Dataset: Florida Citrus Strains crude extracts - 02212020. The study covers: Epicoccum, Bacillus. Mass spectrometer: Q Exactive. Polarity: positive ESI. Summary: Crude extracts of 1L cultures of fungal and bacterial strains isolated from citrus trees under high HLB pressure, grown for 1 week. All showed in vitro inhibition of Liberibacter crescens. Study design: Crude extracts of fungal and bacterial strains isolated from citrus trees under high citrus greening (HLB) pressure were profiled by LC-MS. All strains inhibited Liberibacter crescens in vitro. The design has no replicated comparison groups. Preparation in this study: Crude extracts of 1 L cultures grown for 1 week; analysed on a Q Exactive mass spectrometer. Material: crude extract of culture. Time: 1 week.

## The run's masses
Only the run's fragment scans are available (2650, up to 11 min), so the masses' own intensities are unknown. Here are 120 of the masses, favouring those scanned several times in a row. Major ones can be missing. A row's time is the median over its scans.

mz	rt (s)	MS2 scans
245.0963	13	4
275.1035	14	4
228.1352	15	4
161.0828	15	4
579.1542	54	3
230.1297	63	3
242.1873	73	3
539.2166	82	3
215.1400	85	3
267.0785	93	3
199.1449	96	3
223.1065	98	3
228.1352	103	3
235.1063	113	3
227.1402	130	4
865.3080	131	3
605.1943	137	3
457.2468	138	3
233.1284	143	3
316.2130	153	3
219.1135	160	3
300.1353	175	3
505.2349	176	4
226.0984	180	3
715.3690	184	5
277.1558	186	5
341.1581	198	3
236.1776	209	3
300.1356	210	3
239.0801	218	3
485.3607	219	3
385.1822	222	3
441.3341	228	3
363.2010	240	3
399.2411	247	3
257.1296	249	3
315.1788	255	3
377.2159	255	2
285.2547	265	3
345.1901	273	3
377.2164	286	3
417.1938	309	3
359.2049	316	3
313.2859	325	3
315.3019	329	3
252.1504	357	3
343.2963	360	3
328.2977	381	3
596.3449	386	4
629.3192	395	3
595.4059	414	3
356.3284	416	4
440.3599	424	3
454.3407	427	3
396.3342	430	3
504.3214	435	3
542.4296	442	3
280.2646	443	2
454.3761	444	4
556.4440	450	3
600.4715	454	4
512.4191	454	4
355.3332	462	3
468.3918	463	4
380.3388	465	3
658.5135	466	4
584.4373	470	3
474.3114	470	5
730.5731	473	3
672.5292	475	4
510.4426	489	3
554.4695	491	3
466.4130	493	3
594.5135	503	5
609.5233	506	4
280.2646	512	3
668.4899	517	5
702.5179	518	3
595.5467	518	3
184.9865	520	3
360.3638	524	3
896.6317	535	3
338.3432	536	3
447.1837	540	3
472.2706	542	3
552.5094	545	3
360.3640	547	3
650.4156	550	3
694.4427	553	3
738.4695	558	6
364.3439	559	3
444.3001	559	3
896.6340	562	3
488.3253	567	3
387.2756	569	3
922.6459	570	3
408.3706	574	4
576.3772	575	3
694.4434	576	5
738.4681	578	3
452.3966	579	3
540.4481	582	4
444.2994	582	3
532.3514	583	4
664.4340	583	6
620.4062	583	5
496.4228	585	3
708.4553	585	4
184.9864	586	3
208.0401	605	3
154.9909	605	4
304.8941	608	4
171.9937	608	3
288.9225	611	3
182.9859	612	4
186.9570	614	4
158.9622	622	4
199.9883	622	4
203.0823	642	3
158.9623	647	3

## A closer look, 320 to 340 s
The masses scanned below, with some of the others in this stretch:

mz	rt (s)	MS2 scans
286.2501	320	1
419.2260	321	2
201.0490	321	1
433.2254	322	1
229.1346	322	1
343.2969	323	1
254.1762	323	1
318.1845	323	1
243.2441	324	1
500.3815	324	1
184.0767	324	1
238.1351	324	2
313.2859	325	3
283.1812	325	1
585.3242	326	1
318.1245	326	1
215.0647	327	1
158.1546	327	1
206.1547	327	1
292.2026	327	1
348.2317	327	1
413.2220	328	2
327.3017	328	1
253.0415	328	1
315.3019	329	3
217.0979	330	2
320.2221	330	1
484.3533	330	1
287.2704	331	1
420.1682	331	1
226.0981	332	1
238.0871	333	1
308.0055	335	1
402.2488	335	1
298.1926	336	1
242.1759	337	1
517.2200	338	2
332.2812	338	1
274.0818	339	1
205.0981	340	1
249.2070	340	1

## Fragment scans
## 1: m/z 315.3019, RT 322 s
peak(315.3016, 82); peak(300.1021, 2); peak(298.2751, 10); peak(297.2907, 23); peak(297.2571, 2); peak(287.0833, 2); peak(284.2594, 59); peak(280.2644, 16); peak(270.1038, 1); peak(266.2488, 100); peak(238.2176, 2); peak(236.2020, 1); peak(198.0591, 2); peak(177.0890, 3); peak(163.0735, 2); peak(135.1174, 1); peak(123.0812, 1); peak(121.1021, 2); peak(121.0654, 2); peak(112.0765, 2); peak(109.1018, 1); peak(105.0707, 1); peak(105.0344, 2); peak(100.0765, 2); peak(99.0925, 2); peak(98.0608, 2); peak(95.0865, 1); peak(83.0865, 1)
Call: Ion C18H39N2O2+, likely [M+H]+ of C18H38N2O2; structure open.
Peaks: m/z 266.2488 C17H32NO+; m/z 280.2644 C18H34NO+ loss of H2O + NH3; m/z 284.2594 C17H34NO2+ loss of CH5N; m/z 297.2907 C18H37N2O+ loss of H2O; m/z 298.2751 C18H36NO2+ loss of NH3; m/z 315.3016 C18H39N2O2+ precursor

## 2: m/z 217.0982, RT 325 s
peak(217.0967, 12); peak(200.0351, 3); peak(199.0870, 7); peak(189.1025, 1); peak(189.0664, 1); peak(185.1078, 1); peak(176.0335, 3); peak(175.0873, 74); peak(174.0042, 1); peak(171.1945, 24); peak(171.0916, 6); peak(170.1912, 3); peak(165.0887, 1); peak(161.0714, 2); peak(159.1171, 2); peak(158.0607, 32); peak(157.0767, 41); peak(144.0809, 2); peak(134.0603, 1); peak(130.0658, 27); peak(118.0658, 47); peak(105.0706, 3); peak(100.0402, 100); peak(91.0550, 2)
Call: Composition C12H13N2O2+; not identified further.
Peaks: m/z 100.0402 C4H6NO2+; m/z 118.0658 C8H8N+ loss of C4H5NO2; m/z 130.0658 C9H8N+ loss of C3H5NO2; m/z 157.0767 C10H9N2+ loss of C2H4O2; m/z 158.0607 C10H8NO+ loss of C2H5NO; m/z 175.0873 C10H11N2O+ loss of C2H2O; m/z 199.0870 C12H11N2O+ loss of H2O; m/z 217.0967 C12H13N2O2+ precursor

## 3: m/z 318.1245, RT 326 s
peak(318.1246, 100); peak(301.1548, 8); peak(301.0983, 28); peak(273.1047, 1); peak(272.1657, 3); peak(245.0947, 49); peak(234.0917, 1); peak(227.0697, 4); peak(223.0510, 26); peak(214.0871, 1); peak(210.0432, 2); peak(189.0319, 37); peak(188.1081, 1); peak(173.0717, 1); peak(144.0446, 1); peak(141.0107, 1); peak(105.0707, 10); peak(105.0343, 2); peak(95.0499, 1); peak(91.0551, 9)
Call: Losses from the precursor: NH3 to 301.0983. Low-mass fragments fit 105.0707 C8H9+, 91.0551 C7H7+. Often a marker: 91.0551 (benzyl or tropylium); isomers are possible.

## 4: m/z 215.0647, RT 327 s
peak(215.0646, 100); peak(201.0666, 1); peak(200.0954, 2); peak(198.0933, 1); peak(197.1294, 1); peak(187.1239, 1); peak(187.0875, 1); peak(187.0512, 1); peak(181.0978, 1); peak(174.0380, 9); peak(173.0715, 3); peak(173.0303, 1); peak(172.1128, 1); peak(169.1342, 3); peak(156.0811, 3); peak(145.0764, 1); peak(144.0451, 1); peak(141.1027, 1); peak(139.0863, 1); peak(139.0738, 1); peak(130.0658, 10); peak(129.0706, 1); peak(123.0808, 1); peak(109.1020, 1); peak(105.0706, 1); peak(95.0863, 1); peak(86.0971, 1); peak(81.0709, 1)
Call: Ion formula probably C12H11N2S+.
Peaks: m/z 105.0706 C8H9+; m/z 129.0706 C10H9+ loss of C2H2N2S; m/z 130.0658 C9H8N+ loss of C3H3NS; m/z 145.0764 C9H9N2+ loss of C3H2S; m/z 156.0811 C11H10N+ loss of CHNS; m/z 174.0380 C10H8NS+ loss of C2H3N; m/z 215.0646 C12H11N2S+ precursor

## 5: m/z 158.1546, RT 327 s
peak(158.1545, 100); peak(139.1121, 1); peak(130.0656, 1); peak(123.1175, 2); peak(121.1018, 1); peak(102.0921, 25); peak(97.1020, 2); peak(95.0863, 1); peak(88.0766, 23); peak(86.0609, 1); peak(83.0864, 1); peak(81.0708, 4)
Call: Ion C9H20NO+, likely [M+H]+ of C9H19NO; structure open.
Peaks: m/z 81.0708 C6H9+; m/z 83.0864 C6H11+ loss of C3H9NO; m/z 88.0766 C4H10NO+ loss of C5H10; m/z 97.1020 C7H13+ loss of C2H7NO; m/z 102.0921 C5H12NO+ loss of C4H8; m/z 123.1175 C9H15+ loss of H2O + NH3; m/z 158.1545 C9H20NO+ precursor

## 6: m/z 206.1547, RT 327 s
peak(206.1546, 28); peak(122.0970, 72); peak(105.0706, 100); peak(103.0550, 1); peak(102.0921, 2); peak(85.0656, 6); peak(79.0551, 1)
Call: Ion C13H20NO+, likely [M+H]+ of C13H19NO; structure open.
Peaks: m/z 85.0656 C5H9O+; m/z 105.0706 C8H9+; m/z 122.0970 C8H12N+ loss of C5H8O; m/z 206.1546 C13H20NO+ precursor
Candidates for C13H19NO [M+H]+, with the chance of each: N-(2-phenylethyl)pentanamide, CCCCC(=O)NCCc1ccccc1: 19%; 3-methyl-n-(2-phenylethyl)butanamide, CC(C)CC(=O)NCCc1ccccc1: 19%; 2-Methylbutyric acid 2-phenylethylamide, CCC(C)C(=O)NCCc1ccccc1: 3%; other: 59%

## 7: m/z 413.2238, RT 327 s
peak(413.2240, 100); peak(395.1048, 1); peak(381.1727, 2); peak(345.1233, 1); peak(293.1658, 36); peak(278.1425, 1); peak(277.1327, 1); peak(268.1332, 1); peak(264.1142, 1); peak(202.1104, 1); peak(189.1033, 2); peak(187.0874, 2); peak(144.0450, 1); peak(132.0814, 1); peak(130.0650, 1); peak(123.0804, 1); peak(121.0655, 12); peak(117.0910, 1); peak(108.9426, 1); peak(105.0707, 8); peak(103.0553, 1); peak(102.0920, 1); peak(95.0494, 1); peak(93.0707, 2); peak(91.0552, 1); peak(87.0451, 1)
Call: Ion C27H29N2O2+, likely [M+H]+ of C27H28N2O2; structure open.
Peaks: m/z 93.0707 C7H9+; m/z 105.0707 C8H9+; m/z 121.0655 C8H9O+; m/z 144.0450 C9H6NO+; m/z 187.0874 C11H11N2O+; m/z 189.1033 C11H13N2O+; m/z 293.1658 C19H21N2O+; m/z 413.2240 C27H29N2O2+ precursor
Candidates for C27H28N2O2 [M+H]+, with the chance of each: 2-(4-benzylpiperazin-1-yl)-1,4-diphenylbutane-1,4-dione, O=C(CC(C(=O)c1ccccc1)N1CCN(Cc2ccccc2)CC1)c1ccccc1: 28%; other: 72%

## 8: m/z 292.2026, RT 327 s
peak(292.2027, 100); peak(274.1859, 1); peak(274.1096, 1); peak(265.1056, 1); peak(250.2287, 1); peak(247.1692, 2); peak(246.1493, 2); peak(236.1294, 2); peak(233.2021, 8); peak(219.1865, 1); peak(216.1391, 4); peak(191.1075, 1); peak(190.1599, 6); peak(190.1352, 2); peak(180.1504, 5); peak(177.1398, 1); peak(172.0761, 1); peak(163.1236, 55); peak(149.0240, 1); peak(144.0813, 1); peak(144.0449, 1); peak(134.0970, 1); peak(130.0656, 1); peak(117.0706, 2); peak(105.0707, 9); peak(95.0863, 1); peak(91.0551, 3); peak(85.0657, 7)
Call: Candidate ion formulas, none certain: C16H26N3O2+, score 0.33. Low-mass fragments fit 163.1236 C10H15N2+, 105.0707 C8H9+, 85.0657 C5H9O+.

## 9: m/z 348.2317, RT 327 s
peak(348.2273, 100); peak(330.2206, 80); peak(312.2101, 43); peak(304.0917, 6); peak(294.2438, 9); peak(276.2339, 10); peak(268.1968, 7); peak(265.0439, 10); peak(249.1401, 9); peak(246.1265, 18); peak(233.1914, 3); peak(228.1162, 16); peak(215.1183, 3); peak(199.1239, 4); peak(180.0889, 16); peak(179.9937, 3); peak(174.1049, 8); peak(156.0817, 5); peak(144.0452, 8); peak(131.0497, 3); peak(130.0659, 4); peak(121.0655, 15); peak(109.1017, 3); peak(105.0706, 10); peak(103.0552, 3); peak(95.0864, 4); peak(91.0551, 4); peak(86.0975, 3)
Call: Candidate ion formulas, none certain: C18H35ClNO3+, score 0.11. Losses from the precursor: H2O to 330.2206, 2 H2O to 312.2101. Low-mass fragments fit 156.0817 C11H10N+, 130.0659 C9H8N+, 121.0655 C8H9O+, 105.0706 C8H9+, 95.0864 C7H11+, 91.0551 C7H7+.

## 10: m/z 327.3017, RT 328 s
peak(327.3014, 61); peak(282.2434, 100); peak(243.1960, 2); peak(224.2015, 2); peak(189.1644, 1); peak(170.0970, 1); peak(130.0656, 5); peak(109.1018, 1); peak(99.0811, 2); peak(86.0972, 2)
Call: Composition C19H39N2O2+; not identified further.
Peaks: m/z 282.2434 C17H32NO2+ loss of C2H7N; m/z 327.3014 C19H39N2O2+ precursor

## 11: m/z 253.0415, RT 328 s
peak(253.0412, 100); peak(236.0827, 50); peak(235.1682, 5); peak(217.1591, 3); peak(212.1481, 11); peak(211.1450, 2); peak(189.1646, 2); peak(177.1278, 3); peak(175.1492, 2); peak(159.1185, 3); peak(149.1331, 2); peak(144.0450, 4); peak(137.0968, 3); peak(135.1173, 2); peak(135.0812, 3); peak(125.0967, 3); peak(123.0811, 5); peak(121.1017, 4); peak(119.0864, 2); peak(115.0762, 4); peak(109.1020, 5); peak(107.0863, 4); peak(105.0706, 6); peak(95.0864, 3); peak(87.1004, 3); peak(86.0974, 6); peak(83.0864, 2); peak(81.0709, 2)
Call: Composition C12H10N2NaOS+; not identified further. Another ion of the same compound would help confirm this.

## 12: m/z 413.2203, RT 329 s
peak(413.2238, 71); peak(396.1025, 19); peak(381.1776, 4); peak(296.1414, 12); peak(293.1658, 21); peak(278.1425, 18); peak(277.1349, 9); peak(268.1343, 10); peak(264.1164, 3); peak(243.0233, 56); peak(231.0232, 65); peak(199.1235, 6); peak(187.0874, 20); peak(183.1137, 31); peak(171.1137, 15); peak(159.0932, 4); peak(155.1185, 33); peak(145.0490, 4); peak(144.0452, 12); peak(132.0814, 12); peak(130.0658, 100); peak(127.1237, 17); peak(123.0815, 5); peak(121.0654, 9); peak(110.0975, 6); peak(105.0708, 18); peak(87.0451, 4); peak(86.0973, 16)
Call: Low-mass fragments fit 171.1137 C8H15N2O2+, 155.1185 C8H15N2O+, 132.0814 C9H10N+, 130.0658 C9H8N+, 127.1237 C7H15N2+, 123.0815 C8H11O+, 121.0654 C8H9O+, 110.0975 C7H12N+, 105.0708 C8H9+, 86.0973 C5H12N+. Often a marker: 130.0658 (indole methylene), 86.0973 (leucine or isoleucine immonium); isomers are possible.

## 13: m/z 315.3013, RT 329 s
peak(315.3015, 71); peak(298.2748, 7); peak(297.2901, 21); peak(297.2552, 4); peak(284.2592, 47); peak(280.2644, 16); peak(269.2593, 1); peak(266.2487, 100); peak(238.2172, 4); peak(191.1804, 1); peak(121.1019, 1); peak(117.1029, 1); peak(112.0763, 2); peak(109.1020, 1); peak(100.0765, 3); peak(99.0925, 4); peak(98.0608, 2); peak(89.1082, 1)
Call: Ion C18H39N2O2+, likely [M+H]+ of C18H38N2O2; structure open.
Peaks: m/z 99.0925 C5H11N2+; m/z 266.2487 C17H32NO+; m/z 280.2644 C18H34NO+ loss of H2O + NH3; m/z 284.2592 C17H34NO2+ loss of CH5N; m/z 298.2748 C18H36NO2+ loss of NH3; m/z 315.3015 C18H39N2O2+ precursor

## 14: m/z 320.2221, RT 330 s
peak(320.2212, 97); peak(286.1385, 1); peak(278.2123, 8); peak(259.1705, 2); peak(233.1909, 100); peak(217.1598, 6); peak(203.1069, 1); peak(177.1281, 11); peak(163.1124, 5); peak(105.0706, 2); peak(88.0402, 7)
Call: Candidate ion formulas, none certain: C19H30NO3+, score 0.50. Low-mass fragments fit 88.0402 C3H6NO2+.

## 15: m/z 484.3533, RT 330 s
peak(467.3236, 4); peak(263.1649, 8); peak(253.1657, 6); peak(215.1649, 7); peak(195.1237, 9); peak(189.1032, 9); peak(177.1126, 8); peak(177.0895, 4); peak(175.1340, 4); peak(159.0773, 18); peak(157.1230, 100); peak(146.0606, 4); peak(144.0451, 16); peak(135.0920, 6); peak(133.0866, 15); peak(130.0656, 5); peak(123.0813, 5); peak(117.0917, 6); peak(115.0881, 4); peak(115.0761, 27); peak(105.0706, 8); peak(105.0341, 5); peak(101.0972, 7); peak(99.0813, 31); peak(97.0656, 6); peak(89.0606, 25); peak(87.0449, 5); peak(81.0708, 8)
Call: Low-mass fragments fit 159.0773 C6H11N2O3+, 157.1230 C9H17O2+, 135.0920 C8H11N2+, 133.0866 C6H13O3+, 130.0656 C9H8N+, 117.0917 C6H13O2+, 115.0761 C6H11O2+, 105.0706 C8H9+, 101.0972 C6H13O+, 99.0813 C6H11O+, 97.0656 C6H9O+, 89.0606 C4H9O2+, 81.0708 C6H9+. Often a marker: 89.0606 (polyethylene glycol unit); isomers are possible.

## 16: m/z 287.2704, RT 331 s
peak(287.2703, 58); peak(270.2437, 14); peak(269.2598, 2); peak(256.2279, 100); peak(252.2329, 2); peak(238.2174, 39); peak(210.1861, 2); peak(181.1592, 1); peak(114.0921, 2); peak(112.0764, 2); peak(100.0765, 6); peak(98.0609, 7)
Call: Ion C16H35N2O2+, likely [M+H]+ of C16H34N2O2; structure open.
Peaks: m/z 98.0609 C5H8NO+; m/z 100.0765 C5H10NO+; m/z 238.2174 C15H28NO+; m/z 256.2279 C15H30NO2+ loss of CH5N; m/z 270.2437 C16H32NO2+ loss of NH3; m/z 287.2703 C16H35N2O2+ precursor

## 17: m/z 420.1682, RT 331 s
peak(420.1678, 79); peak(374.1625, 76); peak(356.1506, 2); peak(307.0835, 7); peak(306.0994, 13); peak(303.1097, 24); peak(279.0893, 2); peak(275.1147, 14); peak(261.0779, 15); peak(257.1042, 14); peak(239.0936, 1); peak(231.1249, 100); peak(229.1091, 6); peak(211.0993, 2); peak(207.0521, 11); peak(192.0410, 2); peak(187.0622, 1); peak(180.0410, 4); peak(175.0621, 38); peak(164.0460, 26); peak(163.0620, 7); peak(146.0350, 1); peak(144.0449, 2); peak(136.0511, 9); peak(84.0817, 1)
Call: Ion C22H22N5O4+, likely [M+H]+ of C22H21N5O4; structure open.
Peaks: m/z 136.0511 C6H6N3O+; m/z 163.0620 C7H7N4O+; m/z 164.0460 C7H6N3O2+; m/z 175.0621 C8H7N4O+; m/z 207.0521 C8H7N4O3+; m/z 229.1091 C12H13N4O+; m/z 231.1249 C12H15N4O+; m/z 257.1042 C13H13N4O2+; m/z 261.0779 C15H9N4O+; m/z 275.1147 C13H15N4O3+; m/z 303.1097 C14H15N4O4+; m/z 306.0994 C16H12N5O2+; m/z 307.0835 C16H11N4O3+; m/z 374.1625 C21H20N5O2+ loss of CH2O2; m/z 420.1678 C22H22N5O4+ precursor

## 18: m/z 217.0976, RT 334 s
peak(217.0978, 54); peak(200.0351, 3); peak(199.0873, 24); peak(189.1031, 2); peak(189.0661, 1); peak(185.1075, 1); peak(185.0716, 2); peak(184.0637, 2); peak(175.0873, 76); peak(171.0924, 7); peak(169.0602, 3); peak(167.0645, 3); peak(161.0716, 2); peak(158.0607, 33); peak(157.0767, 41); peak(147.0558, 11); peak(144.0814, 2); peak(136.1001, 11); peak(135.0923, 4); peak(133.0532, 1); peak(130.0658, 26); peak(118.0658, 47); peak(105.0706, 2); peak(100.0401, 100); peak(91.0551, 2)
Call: Composition C12H13N2O2+; not identified further.
Peaks: m/z 100.0401 C4H6NO2+; m/z 118.0658 C8H8N+ loss of C4H5NO2; m/z 130.0658 C9H8N+ loss of C3H5NO2; m/z 135.0923 C8H11N2+ loss of C4H2O2; m/z 147.0558 C8H7N2O+ loss of C4H6O; m/z 157.0767 C10H9N2+ loss of C2H4O2; m/z 158.0607 C10H8NO+ loss of C2H5NO; m/z 171.0924 C11H11N2+ loss of CH2O2; m/z 175.0873 C10H11N2O+ loss of C2H2O; m/z 199.0873 C12H11N2O+ loss of H2O; m/z 217.0978 C12H13N2O2+ precursor

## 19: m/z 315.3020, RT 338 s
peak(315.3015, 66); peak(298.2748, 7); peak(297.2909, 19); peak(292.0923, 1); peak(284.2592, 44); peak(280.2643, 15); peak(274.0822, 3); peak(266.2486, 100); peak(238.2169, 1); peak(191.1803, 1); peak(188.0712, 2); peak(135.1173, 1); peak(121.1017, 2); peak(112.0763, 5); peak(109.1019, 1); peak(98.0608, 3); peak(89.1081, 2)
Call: Ion C18H39N2O2+, likely [M+H]+ of C18H38N2O2; structure open.
Peaks: m/z 112.0763 C6H10NO+; m/z 266.2486 C17H32NO+; m/z 280.2643 C18H34NO+ loss of H2O + NH3; m/z 284.2592 C17H34NO2+ loss of CH5N; m/z 297.2909 C18H37N2O+ loss of H2O; m/z 298.2748 C18H36NO2+ loss of NH3; m/z 315.3015 C18H39N2O2+ precursor

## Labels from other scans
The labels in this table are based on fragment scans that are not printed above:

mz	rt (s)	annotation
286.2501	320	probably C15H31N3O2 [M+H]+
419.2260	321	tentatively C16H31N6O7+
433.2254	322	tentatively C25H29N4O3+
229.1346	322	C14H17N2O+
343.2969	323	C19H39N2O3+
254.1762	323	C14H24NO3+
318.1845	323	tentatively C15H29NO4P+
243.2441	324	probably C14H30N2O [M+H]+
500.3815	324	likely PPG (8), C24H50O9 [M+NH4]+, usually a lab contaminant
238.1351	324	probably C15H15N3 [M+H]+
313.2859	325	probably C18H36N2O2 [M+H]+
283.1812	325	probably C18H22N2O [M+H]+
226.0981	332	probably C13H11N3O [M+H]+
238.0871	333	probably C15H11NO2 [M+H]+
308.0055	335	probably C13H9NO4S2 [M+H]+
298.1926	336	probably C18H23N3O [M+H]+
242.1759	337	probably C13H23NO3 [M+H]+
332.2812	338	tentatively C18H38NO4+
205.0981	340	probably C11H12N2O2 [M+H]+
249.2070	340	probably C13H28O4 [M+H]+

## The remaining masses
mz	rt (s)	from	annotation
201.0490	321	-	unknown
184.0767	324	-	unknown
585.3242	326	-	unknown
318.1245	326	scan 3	unknown
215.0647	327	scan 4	tentatively C12H11N2S+
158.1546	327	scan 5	probably C9H19NO [M+H]+
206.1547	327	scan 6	probably C13H19NO [M+H]+
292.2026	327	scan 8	unknown
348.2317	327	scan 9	unknown
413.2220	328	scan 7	probably C27H28N2O2 [M+H]+
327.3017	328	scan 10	C19H39N2O2+
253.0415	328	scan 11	probably C12H10N2NaOS+
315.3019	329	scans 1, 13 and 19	probably C18H38N2O2 [M+H]+
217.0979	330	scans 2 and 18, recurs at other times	C12H13N2O2+ (perhaps background, or a peak's tail)
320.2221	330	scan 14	unknown
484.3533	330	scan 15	unknown
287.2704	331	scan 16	probably C16H34N2O2 [M+H]+
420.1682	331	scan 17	probably C22H21N5O4 [M+H]+
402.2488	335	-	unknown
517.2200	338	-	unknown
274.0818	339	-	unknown